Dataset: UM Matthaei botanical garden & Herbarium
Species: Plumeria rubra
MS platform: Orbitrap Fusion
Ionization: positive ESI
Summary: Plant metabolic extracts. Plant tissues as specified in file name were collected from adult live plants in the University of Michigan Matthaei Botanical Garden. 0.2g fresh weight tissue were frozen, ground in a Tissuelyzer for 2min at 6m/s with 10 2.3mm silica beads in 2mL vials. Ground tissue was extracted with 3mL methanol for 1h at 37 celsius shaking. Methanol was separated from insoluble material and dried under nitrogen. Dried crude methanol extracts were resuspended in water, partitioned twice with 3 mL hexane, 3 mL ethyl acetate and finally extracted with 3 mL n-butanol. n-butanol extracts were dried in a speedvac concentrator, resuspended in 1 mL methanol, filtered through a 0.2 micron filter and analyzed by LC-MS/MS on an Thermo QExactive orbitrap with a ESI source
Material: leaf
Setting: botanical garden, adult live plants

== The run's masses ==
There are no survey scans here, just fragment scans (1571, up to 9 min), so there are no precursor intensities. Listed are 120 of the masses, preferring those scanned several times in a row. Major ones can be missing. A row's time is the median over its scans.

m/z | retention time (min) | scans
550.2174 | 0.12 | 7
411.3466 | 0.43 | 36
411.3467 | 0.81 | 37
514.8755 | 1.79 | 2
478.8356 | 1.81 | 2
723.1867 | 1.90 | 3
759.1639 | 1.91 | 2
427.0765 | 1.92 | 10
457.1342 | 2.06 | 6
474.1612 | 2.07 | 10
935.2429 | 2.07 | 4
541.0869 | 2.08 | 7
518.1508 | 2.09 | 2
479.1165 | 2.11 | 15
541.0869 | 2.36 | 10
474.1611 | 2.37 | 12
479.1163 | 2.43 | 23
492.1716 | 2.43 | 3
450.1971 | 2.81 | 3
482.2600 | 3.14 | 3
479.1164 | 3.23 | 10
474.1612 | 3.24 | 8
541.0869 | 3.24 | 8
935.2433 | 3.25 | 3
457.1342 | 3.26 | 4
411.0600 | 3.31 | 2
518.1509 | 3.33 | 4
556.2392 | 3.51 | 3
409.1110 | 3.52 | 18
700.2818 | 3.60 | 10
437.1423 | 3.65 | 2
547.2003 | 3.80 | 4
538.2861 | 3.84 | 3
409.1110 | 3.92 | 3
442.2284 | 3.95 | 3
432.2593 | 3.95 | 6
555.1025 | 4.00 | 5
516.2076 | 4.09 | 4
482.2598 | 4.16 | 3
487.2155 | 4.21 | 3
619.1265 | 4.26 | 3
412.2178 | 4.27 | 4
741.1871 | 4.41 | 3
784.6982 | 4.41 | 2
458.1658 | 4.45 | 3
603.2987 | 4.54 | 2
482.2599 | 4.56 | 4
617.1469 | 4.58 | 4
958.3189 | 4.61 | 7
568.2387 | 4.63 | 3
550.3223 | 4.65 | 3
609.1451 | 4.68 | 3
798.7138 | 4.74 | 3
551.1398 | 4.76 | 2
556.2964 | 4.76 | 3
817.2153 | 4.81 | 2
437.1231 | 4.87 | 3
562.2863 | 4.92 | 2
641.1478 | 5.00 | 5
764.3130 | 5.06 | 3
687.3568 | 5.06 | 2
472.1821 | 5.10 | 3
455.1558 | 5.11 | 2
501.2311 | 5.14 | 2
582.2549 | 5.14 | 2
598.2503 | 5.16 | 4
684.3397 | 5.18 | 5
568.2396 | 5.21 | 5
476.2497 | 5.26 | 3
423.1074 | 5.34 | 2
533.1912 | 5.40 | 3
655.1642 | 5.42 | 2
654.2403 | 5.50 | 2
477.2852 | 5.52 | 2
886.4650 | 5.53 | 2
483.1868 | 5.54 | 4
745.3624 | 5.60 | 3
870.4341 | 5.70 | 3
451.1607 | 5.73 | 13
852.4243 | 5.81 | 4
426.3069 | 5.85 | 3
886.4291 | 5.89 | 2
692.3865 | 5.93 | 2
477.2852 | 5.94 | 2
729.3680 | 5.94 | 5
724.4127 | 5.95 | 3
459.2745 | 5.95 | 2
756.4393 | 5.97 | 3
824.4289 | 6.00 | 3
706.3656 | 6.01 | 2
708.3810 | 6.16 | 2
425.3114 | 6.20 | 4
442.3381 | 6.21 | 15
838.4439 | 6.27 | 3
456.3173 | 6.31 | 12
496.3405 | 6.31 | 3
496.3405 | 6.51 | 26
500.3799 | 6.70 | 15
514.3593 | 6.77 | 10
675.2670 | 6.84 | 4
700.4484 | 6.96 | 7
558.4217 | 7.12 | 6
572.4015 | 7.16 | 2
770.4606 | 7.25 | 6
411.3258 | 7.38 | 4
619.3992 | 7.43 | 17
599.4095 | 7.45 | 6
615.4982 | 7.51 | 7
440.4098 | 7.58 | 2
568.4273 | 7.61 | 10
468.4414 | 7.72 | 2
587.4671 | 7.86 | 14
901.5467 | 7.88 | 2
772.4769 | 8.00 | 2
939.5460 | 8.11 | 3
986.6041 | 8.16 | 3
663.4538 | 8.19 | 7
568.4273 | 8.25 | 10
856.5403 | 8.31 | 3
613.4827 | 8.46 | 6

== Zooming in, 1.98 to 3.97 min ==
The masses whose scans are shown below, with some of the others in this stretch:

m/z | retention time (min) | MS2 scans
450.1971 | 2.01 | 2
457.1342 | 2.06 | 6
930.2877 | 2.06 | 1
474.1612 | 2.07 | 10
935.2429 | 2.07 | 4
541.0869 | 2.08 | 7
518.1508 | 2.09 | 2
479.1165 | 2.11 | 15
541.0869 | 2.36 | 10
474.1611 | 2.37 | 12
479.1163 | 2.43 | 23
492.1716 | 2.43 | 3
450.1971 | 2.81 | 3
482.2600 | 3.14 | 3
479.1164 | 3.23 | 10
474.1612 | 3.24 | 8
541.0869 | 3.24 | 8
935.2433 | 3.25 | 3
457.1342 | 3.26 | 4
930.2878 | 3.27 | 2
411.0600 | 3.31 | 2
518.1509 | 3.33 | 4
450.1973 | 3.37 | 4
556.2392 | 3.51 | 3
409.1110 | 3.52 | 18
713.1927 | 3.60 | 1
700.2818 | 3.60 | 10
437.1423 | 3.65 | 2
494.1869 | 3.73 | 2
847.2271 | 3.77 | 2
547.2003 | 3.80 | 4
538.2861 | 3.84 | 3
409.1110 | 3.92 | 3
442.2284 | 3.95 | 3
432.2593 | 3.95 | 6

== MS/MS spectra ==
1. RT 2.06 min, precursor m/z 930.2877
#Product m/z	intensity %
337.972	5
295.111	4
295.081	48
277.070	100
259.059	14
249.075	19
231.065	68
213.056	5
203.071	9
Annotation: Tentatively 15-Demethylplumieride, CC(O)C1=CC2(C=CC3C(C(=O)O)=COC(OC4OC(CO)C(O)C(O)C4O)C32)OC1=O or a related isomer (C20H24O12, [2M+NH4]+). Another ion of the same compound would help confirm this.
Peaks:
- 295.081: C14H15O7+
- 277.070: C14H13O6+
- 249.075: C13H13O5+
- 231.065: C13H11O4+
- 203.071: C12H11O3+

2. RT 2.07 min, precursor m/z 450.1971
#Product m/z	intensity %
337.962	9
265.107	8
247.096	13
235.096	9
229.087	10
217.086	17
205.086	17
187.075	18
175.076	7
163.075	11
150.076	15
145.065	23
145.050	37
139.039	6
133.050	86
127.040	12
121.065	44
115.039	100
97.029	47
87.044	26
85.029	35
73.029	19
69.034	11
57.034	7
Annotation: osmanthuside H, OCC1(O)COC(OCC2OC(OCCc3ccc(O)cc3)C(O)C(O)C2O)C1O or a close isomer (C19H28O11, [M+NH4]+). Likely class: Phenols.
Peaks:
- 247.096: C14H15O4+
- 229.087: C14H13O3+
- 217.086: C13H13O3+
- 205.086: C12H13O3+
- 187.075: C12H11O2+
- 175.076: C11H11O2+
- 163.075: C10H11O2+
- 150.076: C5H12NO4+
- 145.065: C10H9O+
- 145.050: C6H9O4+
- 139.039: C7H7O3+
- 133.050: C5H9O4+
- 127.040: C6H7O3+
- 121.065: C8H9O+
- 115.039: C5H7O3+
- 97.029: C5H5O2+
- 87.044: C4H7O2+
- 85.029: C4H5O2+
- 73.029: C3H5O2+
- 69.034: C4H5O+
- 57.034: C3H5O+

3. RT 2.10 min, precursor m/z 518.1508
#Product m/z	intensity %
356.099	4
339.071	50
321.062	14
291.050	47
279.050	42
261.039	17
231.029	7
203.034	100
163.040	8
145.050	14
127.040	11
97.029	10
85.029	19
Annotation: Likely formula C21H24O14 ([M+NH4]+, ion C21H28NO14+).
Peaks:
- 356.099: C15H18NO9+
- 339.071: C15H15O9+
- 291.050: C14H11O7+
- 279.050: C13H11O7+
- 261.039: C13H9O6+
- 231.029: C12H7O5+
- 203.034: C11H7O4+
- 163.040: C9H7O3+
- 145.050: C6H9O4+
- 127.040: C6H7O3+
- 97.029: C5H5O2+
- 85.029: C4H5O2+

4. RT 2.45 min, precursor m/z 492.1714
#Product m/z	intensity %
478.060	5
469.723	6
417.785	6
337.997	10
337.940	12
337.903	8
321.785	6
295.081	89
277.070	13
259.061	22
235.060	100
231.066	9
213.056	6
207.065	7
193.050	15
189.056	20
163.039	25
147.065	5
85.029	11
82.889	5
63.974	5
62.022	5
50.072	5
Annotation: Likely formula C20H26O13 ([M+NH4]+, ion C20H30NO13+).
Peaks:
- 295.081: C14H15O7+
- 259.061: C14H11O5+
- 235.060: C12H11O5+
- 231.066: C13H11O4+
- 213.056: C13H9O3+
- 207.065: C11H11O4+
- 193.050: C10H9O4+
- 163.039: C9H7O3+
- 147.065: C6H11O4+
- 85.029: C4H5O2+

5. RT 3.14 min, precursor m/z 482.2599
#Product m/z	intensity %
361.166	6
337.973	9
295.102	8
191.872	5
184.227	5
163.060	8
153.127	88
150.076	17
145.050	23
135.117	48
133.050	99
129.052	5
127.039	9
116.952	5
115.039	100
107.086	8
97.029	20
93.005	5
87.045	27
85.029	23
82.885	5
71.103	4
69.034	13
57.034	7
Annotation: Likely formula C21H36O11 ([M+NH4]+, ion C21H40NO11+).
Peaks:
- 163.060: C6H11O5+
- 153.127: C10H17O+
- 150.076: C5H12NO4+
- 145.050: C6H9O4+
- 135.117: C10H15+
- 133.050: C5H9O4+
- 127.039: C6H7O3+
- 115.039: C5H7O3+
- 107.086: C8H11+
- 97.029: C5H5O2+
- 87.045: C4H7O2+
- 85.029: C4H5O2+
- 69.034: C4H5O+
- 57.034: C3H5O+

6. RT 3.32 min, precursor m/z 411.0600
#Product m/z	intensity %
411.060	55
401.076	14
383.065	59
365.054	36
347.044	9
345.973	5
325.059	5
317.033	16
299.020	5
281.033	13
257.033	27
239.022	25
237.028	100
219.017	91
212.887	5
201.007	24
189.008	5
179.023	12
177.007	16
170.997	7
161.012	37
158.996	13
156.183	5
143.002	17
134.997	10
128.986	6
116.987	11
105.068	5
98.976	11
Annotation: Reads as metal adduct ion.

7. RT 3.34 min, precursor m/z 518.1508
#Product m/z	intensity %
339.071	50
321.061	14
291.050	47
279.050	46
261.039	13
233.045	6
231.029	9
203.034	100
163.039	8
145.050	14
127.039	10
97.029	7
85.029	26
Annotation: Likely formula C21H24O14 ([M+NH4]+, ion C21H28NO14+).
Peaks:
- 339.071: C15H15O9+
- 321.061: C15H13O8+
- 291.050: C14H11O7+
- 279.050: C13H11O7+
- 261.039: C13H9O6+
- 233.045: C12H9O5+
- 231.029: C12H7O5+
- 203.034: C11H7O4+
- 163.039: C9H7O3+
- 145.050: C6H9O4+
- 127.039: C6H7O3+
- 97.029: C5H5O2+
- 85.029: C4H5O2+

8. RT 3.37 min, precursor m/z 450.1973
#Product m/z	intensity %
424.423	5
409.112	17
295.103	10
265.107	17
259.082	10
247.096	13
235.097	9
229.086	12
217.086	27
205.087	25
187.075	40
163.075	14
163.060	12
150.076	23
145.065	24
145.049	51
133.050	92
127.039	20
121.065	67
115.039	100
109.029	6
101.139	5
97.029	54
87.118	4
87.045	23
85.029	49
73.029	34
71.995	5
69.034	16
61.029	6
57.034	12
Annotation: The ion is C19H32NO11+.
Peaks:
- 295.103: C11H19O9+
- 259.082: C11H15O7+
- 247.096: C14H15O4+
- 235.097: C13H15O4+
- 229.086: C14H13O3+
- 217.086: C13H13O3+
- 205.087: C12H13O3+
- 187.075: C12H11O2+
- 163.075: C10H11O2+
- 163.060: C6H11O5+
- 150.076: C5H12NO4+
- 145.065: C10H9O+
- 145.049: C6H9O4+
- 133.050: C5H9O4+
- 127.039: C6H7O3+
- 121.065: C8H9O+
- 115.039: C5H7O3+
- 109.029: C6H5O2+
- 97.029: C5H5O2+
- 87.118: C6H15+
- 87.045: C4H7O2+
- 85.029: C4H5O2+
- 73.029: C3H5O2+
- 69.034: C4H5O+
- 61.029: C2H5O2+
- 57.034: C3H5O+

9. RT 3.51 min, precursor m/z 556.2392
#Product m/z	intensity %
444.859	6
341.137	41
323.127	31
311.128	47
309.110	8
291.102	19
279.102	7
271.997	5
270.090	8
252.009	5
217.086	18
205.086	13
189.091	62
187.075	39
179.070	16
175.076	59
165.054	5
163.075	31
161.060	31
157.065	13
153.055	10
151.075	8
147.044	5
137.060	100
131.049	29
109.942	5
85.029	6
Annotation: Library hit: COc1cc(C(O)C2COC(c3ccc(OC4OC(CO)C(O)C(O)C4O)c(OC)c3)C2CO)ccc1O; C26H34O12; [M+NH4]+. A positional isomer or stereoisomer could give the same spectrum.
Peaks:
- 291.102: C19H15O3+
- 279.102: C18H15O3+
- 217.086: C13H13O3+
- 205.086: C12H13O3+
- 189.091: C12H13O2+
- 187.075: C12H11O2+
- 175.076: C11H11O2+
- 163.075: C10H11O2+
- 157.065: C11H9O+
- 153.055: C8H9O3+
- 137.060: C8H9O2+

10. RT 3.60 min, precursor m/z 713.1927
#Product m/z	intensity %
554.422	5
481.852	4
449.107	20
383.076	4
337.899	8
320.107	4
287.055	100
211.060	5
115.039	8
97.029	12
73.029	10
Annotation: Level 3: related to the [M+H]+ ion of Camelliaside B, CC1OC(OCC2OC(Oc3c(-c4ccc(O)cc4)oc4cc(O)cc(O)c4c3=O)C(OC3OCC(O)C(O)C3O)C(O)C2O)C(O)C(O)C1O, with -CH2 (-14.0157 Da). (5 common, 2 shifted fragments) Likely C31H36O19, observed as [M+H]+. Most simply one CH2 fewer (demethylated form or lower homolog), position undetermined. The formula is firmer than the structure.
Peaks:
- 449.107: C21H21O11+
- 287.055: C15H11O6+
- 211.060: C10H11O5+
- 115.039: C5H7O3+
- 97.029: C5H5O2+
- 73.029: C3H5O2+

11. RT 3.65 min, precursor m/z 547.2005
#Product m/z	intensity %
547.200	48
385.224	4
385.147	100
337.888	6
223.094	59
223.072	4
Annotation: The ion is C22H36NaO14+.
Peaks:
- 547.200: precursor
- 385.147: C16H26NaO9+
- 223.094: C10H16NaO4+

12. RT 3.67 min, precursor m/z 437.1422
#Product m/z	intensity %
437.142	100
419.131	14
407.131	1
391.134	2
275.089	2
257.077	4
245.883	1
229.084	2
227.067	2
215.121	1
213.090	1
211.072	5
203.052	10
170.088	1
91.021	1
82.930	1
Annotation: Likely formula C19H26O10 ([M+Na]+, ion C19H26NaO10+).
Peaks:
- 437.142: precursor
- 419.131: C19H24NaO9+
- 407.131: C18H24NaO9+
- 275.089: C13H16NaO5+
- 229.084: C12H14NaO3+
- 227.067: C12H12NaO3+
- 213.090: C12H14NaO2+
- 211.072: C12H12NaO2+
- 203.052: C6H12NaO6+

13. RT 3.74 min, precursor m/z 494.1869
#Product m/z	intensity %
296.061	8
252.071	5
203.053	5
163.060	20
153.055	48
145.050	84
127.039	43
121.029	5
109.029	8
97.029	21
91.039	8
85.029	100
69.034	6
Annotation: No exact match. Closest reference: a known compound, C=CCc1ccc(OC2OC(COC3OC(CO)C(O)C(O)C3O)C(O)C(O)C2O)c(O)c1 ([M+NH4]+ 492.2076), shifted by +1.9793 (+O -CH2). (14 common, 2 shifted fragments) Likely C20H28O13, observed as [M+NH4]+. The formula is firmer than the structure.
Peaks:
- 163.060: C6H11O5+
- 153.055: C8H9O3+
- 145.050: C6H9O4+
- 127.039: C6H7O3+
- 109.029: C6H5O2+
- 97.029: C5H5O2+
- 91.039: C3H7O3+
- 85.029: C4H5O2+
- 69.034: C4H5O+

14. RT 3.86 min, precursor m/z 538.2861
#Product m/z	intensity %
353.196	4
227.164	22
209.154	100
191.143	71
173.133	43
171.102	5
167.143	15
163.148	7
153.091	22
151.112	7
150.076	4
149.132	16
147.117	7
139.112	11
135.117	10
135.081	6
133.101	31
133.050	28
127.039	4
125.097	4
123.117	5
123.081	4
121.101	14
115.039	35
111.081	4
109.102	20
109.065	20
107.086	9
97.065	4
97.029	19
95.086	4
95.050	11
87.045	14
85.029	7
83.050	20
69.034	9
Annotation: Likely formula C24H40O12 ([M+NH4]+, ion C24H44NO12+).
Peaks:
- 227.164: C13H23O3+
- 209.154: C13H21O2+
- 191.143: C13H19O+
- 173.133: C13H17+
- 171.102: C9H15O3+
- 167.143: C11H19O+
- 163.148: C12H19+
- 153.091: C9H13O2+
- 151.112: C10H15O+
- 150.076: C5H12NO4+
- 149.132: C11H17+
- 147.117: C11H15+
- 139.112: C9H15O+
- 135.117: C10H15+
- 135.081: C9H11O+
- 133.101: C10H13+
- 133.050: C5H9O4+
- 127.039: C6H7O3+
- 125.097: C8H13O+
- 123.117: C9H15+
- 123.081: C8H11O+
- 121.101: C9H13+
- 115.039: C5H7O3+
- 111.081: C7H11O+
- 109.102: C8H13+
- 109.065: C7H9O+
- 107.086: C8H11+
- 97.065: C6H9O+
- 97.029: C5H5O2+
- 95.086: C7H11+
- 95.050: C6H7O+
- 87.045: C4H7O2+
- 85.029: C4H5O2+
- 83.050: C5H7O+
- 69.034: C4H5O+

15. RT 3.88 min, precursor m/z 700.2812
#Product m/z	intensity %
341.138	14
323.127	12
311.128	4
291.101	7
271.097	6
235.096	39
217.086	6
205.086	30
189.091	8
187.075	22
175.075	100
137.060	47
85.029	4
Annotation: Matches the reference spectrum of Pinoresinol diglucoside. Formula C32H42O16, ion [M+NH4]+, structure C1(O)C(Oc2ccc(C3OCC4C(c5ccc(OC6OC(CO)C(O)C(O)C6O)c(OC)c5)OCC34)cc2OC)OC(CO)C(O)C1O. Isomers are not excluded. Belongs to Lignan glycosides.
Peaks:
- 341.138: C20H21O5+
- 323.127: C20H19O4+
- 311.128: C19H19O4+
- 291.101: C19H15O3+
- 271.097: C16H15O4+
- 235.096: C13H15O4+
- 217.086: C13H13O3+
- 205.086: C12H13O3+
- 189.091: C12H13O2+
- 187.075: C12H11O2+
- 175.075: C11H11O2+
- 137.060: C8H9O2+
- 85.029: C4H5O2+

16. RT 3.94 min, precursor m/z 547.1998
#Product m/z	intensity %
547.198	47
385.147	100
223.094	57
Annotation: Likely formula C22H36O14 ([M+Na]+, ion C22H36NaO14+).
Peaks:
- 547.198: precursor
- 385.147: C16H26NaO9+
- 223.094: C10H16NaO4+

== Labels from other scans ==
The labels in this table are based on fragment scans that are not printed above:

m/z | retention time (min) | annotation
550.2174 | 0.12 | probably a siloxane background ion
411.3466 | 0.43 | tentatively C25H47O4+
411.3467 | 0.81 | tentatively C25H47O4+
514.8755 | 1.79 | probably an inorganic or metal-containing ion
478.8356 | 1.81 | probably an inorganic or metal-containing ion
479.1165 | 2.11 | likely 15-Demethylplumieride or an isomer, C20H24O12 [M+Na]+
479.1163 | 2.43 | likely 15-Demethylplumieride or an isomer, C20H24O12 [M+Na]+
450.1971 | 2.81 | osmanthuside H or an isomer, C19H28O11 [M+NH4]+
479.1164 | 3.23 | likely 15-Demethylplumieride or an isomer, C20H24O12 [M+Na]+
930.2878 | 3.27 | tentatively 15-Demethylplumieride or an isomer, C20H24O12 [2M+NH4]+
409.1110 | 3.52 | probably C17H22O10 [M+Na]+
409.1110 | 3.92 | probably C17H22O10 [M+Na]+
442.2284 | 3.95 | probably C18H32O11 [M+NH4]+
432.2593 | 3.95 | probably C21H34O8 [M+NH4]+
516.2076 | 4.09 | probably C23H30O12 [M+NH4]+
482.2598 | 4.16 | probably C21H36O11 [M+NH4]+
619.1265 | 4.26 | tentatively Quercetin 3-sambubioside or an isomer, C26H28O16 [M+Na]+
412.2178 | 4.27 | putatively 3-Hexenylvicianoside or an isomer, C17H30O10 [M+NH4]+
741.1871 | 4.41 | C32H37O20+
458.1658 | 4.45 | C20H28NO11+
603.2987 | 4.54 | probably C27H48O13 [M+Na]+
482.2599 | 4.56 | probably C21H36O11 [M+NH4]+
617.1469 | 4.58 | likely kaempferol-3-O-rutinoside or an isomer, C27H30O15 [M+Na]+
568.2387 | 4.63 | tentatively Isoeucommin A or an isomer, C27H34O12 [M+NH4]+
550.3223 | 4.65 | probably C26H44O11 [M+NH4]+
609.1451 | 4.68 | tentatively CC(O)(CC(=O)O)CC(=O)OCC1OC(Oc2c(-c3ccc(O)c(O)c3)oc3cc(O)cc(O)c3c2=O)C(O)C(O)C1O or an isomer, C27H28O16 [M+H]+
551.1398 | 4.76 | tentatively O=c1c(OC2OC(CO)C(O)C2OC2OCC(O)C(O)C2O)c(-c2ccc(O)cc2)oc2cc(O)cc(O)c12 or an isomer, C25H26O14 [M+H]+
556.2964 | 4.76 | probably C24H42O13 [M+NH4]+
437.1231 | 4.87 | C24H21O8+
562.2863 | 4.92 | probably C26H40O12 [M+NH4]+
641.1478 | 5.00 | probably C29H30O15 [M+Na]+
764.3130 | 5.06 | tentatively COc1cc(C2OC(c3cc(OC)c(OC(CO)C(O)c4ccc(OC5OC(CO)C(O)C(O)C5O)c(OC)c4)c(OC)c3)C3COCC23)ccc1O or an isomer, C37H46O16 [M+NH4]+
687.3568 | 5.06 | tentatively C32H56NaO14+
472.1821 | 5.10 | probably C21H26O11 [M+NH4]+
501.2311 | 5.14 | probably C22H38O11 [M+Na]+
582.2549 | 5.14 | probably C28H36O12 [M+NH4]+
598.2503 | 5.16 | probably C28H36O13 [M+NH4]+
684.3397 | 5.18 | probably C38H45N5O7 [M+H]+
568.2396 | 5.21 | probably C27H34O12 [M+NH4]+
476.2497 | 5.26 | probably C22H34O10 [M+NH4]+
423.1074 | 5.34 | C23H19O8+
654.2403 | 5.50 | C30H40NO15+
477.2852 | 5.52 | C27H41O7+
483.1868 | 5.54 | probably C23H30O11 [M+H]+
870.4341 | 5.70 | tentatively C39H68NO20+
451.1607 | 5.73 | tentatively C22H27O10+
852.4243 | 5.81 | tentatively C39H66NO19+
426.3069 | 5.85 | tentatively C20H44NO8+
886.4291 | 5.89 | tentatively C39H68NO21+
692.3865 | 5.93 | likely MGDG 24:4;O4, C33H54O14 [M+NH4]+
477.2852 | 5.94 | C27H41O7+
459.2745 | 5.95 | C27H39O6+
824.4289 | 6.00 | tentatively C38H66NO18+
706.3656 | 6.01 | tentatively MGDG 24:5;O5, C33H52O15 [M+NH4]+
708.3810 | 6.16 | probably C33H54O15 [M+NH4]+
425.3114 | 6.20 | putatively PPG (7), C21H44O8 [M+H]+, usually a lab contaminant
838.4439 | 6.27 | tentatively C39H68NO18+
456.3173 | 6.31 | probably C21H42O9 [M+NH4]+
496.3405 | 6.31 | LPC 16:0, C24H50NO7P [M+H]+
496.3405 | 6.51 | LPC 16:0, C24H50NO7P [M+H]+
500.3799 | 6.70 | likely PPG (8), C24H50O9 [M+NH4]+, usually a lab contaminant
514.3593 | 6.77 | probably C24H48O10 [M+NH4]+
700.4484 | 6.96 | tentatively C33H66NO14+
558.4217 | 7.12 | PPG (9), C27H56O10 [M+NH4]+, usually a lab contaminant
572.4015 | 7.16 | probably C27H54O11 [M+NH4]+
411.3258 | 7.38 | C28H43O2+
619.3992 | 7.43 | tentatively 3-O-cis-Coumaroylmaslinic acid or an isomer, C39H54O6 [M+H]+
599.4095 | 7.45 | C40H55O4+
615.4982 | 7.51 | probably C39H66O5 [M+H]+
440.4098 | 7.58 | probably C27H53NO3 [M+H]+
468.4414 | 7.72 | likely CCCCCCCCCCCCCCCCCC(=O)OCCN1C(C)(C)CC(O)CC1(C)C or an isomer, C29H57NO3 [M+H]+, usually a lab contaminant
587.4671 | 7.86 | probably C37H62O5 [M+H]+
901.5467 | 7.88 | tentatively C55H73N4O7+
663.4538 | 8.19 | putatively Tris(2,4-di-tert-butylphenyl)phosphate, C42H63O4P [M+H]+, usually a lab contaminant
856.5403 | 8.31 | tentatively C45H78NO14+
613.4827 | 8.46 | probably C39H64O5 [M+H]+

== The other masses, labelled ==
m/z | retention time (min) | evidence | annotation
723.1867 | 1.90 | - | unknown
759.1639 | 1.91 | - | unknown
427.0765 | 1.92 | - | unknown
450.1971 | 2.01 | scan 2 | osmanthuside H or an isomer, C19H28O11 [M+NH4]+
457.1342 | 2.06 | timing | probably [M+H]+ of the molecule that gives 479.1165 (likely 15-Demethylplumieride or an isomer)
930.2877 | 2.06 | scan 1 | tentatively 15-Demethylplumieride or an isomer, C20H24O12 [2M+NH4]+
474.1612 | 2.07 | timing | probably [M+NH4]+ of the molecule that gives 479.1165 (likely 15-Demethylplumieride or an isomer)
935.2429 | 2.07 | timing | probably [2M+Na]+ of the molecule that gives 479.1165 (likely 15-Demethylplumieride or an isomer)
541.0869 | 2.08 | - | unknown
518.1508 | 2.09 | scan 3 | probably C21H24O14 [M+NH4]+
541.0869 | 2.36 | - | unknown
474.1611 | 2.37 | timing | probably [M+NH4]+ of the molecule that gives 479.1163 (likely 15-Demethylplumieride or an isomer)
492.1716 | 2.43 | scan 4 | probably C20H26O13 [M+NH4]+
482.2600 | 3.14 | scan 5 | probably C21H36O11 [M+NH4]+
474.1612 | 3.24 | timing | probably [M+NH4]+ of the molecule that gives 479.1164 (likely 15-Demethylplumieride or an isomer)
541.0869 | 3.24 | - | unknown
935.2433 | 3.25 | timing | probably [2M+Na]+ of the molecule that gives 479.1164 (likely 15-Demethylplumieride or an isomer)
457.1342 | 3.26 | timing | probably [M+H]+ of the molecule that gives 479.1164 (likely 15-Demethylplumieride or an isomer)
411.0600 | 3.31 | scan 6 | probably a metal adduct ion
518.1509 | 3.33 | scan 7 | probably C21H24O14 [M+NH4]+
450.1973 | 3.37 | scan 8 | C19H32NO11+
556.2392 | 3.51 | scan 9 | putatively COc1cc(C(O)C2COC(c3ccc(OC4OC(CO)C(O)C(O)C4O)c(OC)c3)C2CO)ccc1O or an isomer, C26H34O12 [M+NH4]+
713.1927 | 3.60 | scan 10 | probably C31H36O19 [M+H]+
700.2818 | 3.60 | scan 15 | putatively Pinoresinol diglucoside or an isomer, C32H42O16 [M+NH4]+
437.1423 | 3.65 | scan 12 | probably C19H26O10 [M+Na]+
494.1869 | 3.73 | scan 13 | probably C20H28O13 [M+NH4]+
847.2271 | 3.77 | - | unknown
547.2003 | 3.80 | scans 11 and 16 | probably C22H36O14 [M+Na]+
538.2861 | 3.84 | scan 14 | probably C24H40O12 [M+NH4]+
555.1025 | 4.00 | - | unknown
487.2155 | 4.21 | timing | probably [M+Na]+ of the molecule that gives 482.2598 (C21H36O11)
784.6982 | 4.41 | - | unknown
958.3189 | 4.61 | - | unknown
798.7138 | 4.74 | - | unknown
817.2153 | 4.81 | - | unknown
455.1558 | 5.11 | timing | probably [M+H]+ of the molecule that gives 472.1821 (C21H26O11)
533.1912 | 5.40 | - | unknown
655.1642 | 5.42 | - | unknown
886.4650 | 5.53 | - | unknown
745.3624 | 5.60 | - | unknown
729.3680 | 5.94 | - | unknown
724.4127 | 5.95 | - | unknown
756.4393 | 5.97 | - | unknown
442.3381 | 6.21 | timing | probably [M+NH4]+ of the molecule that gives 425.3114 (putatively PPG (7)), usually a lab contaminant
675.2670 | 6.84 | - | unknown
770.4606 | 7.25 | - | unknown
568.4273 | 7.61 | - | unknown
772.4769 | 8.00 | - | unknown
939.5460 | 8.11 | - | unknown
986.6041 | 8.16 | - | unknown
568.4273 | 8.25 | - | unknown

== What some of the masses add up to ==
- At 2.11 min, 4 masses probably come from one molecule, likely 15-Demethylplumieride or an isomer (C20H24O12): 479.1165 [M+Na]+, 457.1342 [M+H]+, 474.1612 [M+NH4]+ and 935.2429 [2M+Na]+.
- At 2.43 min, 2 masses probably come from one molecule, likely 15-Demethylplumieride or an isomer (C20H24O12): 479.1163 [M+Na]+ and 474.1611 [M+NH4]+.
- At 3.23 min, 4 masses probably come from one molecule, likely 15-Demethylplumieride or an isomer (C20H24O12): 479.1164 [M+Na]+, 457.1342 [M+H]+, 474.1612 [M+NH4]+ and 935.2433 [2M+Na]+.
- At 4.16 min, 2 masses probably come from one molecule, C21H36O11: 482.2598 [M+NH4]+ and 487.2155 [M+Na]+.
- At 5.10 min, 2 masses probably come from one molecule, C21H26O11: 472.1821 [M+NH4]+ and 455.1558 [M+H]+.
- At 6.20 min, 2 masses probably come from one molecule, putatively PPG (7) (C21H44O8), usually a lab contaminant: 425.3114 [M+H]+ and 442.3381 [M+NH4]+.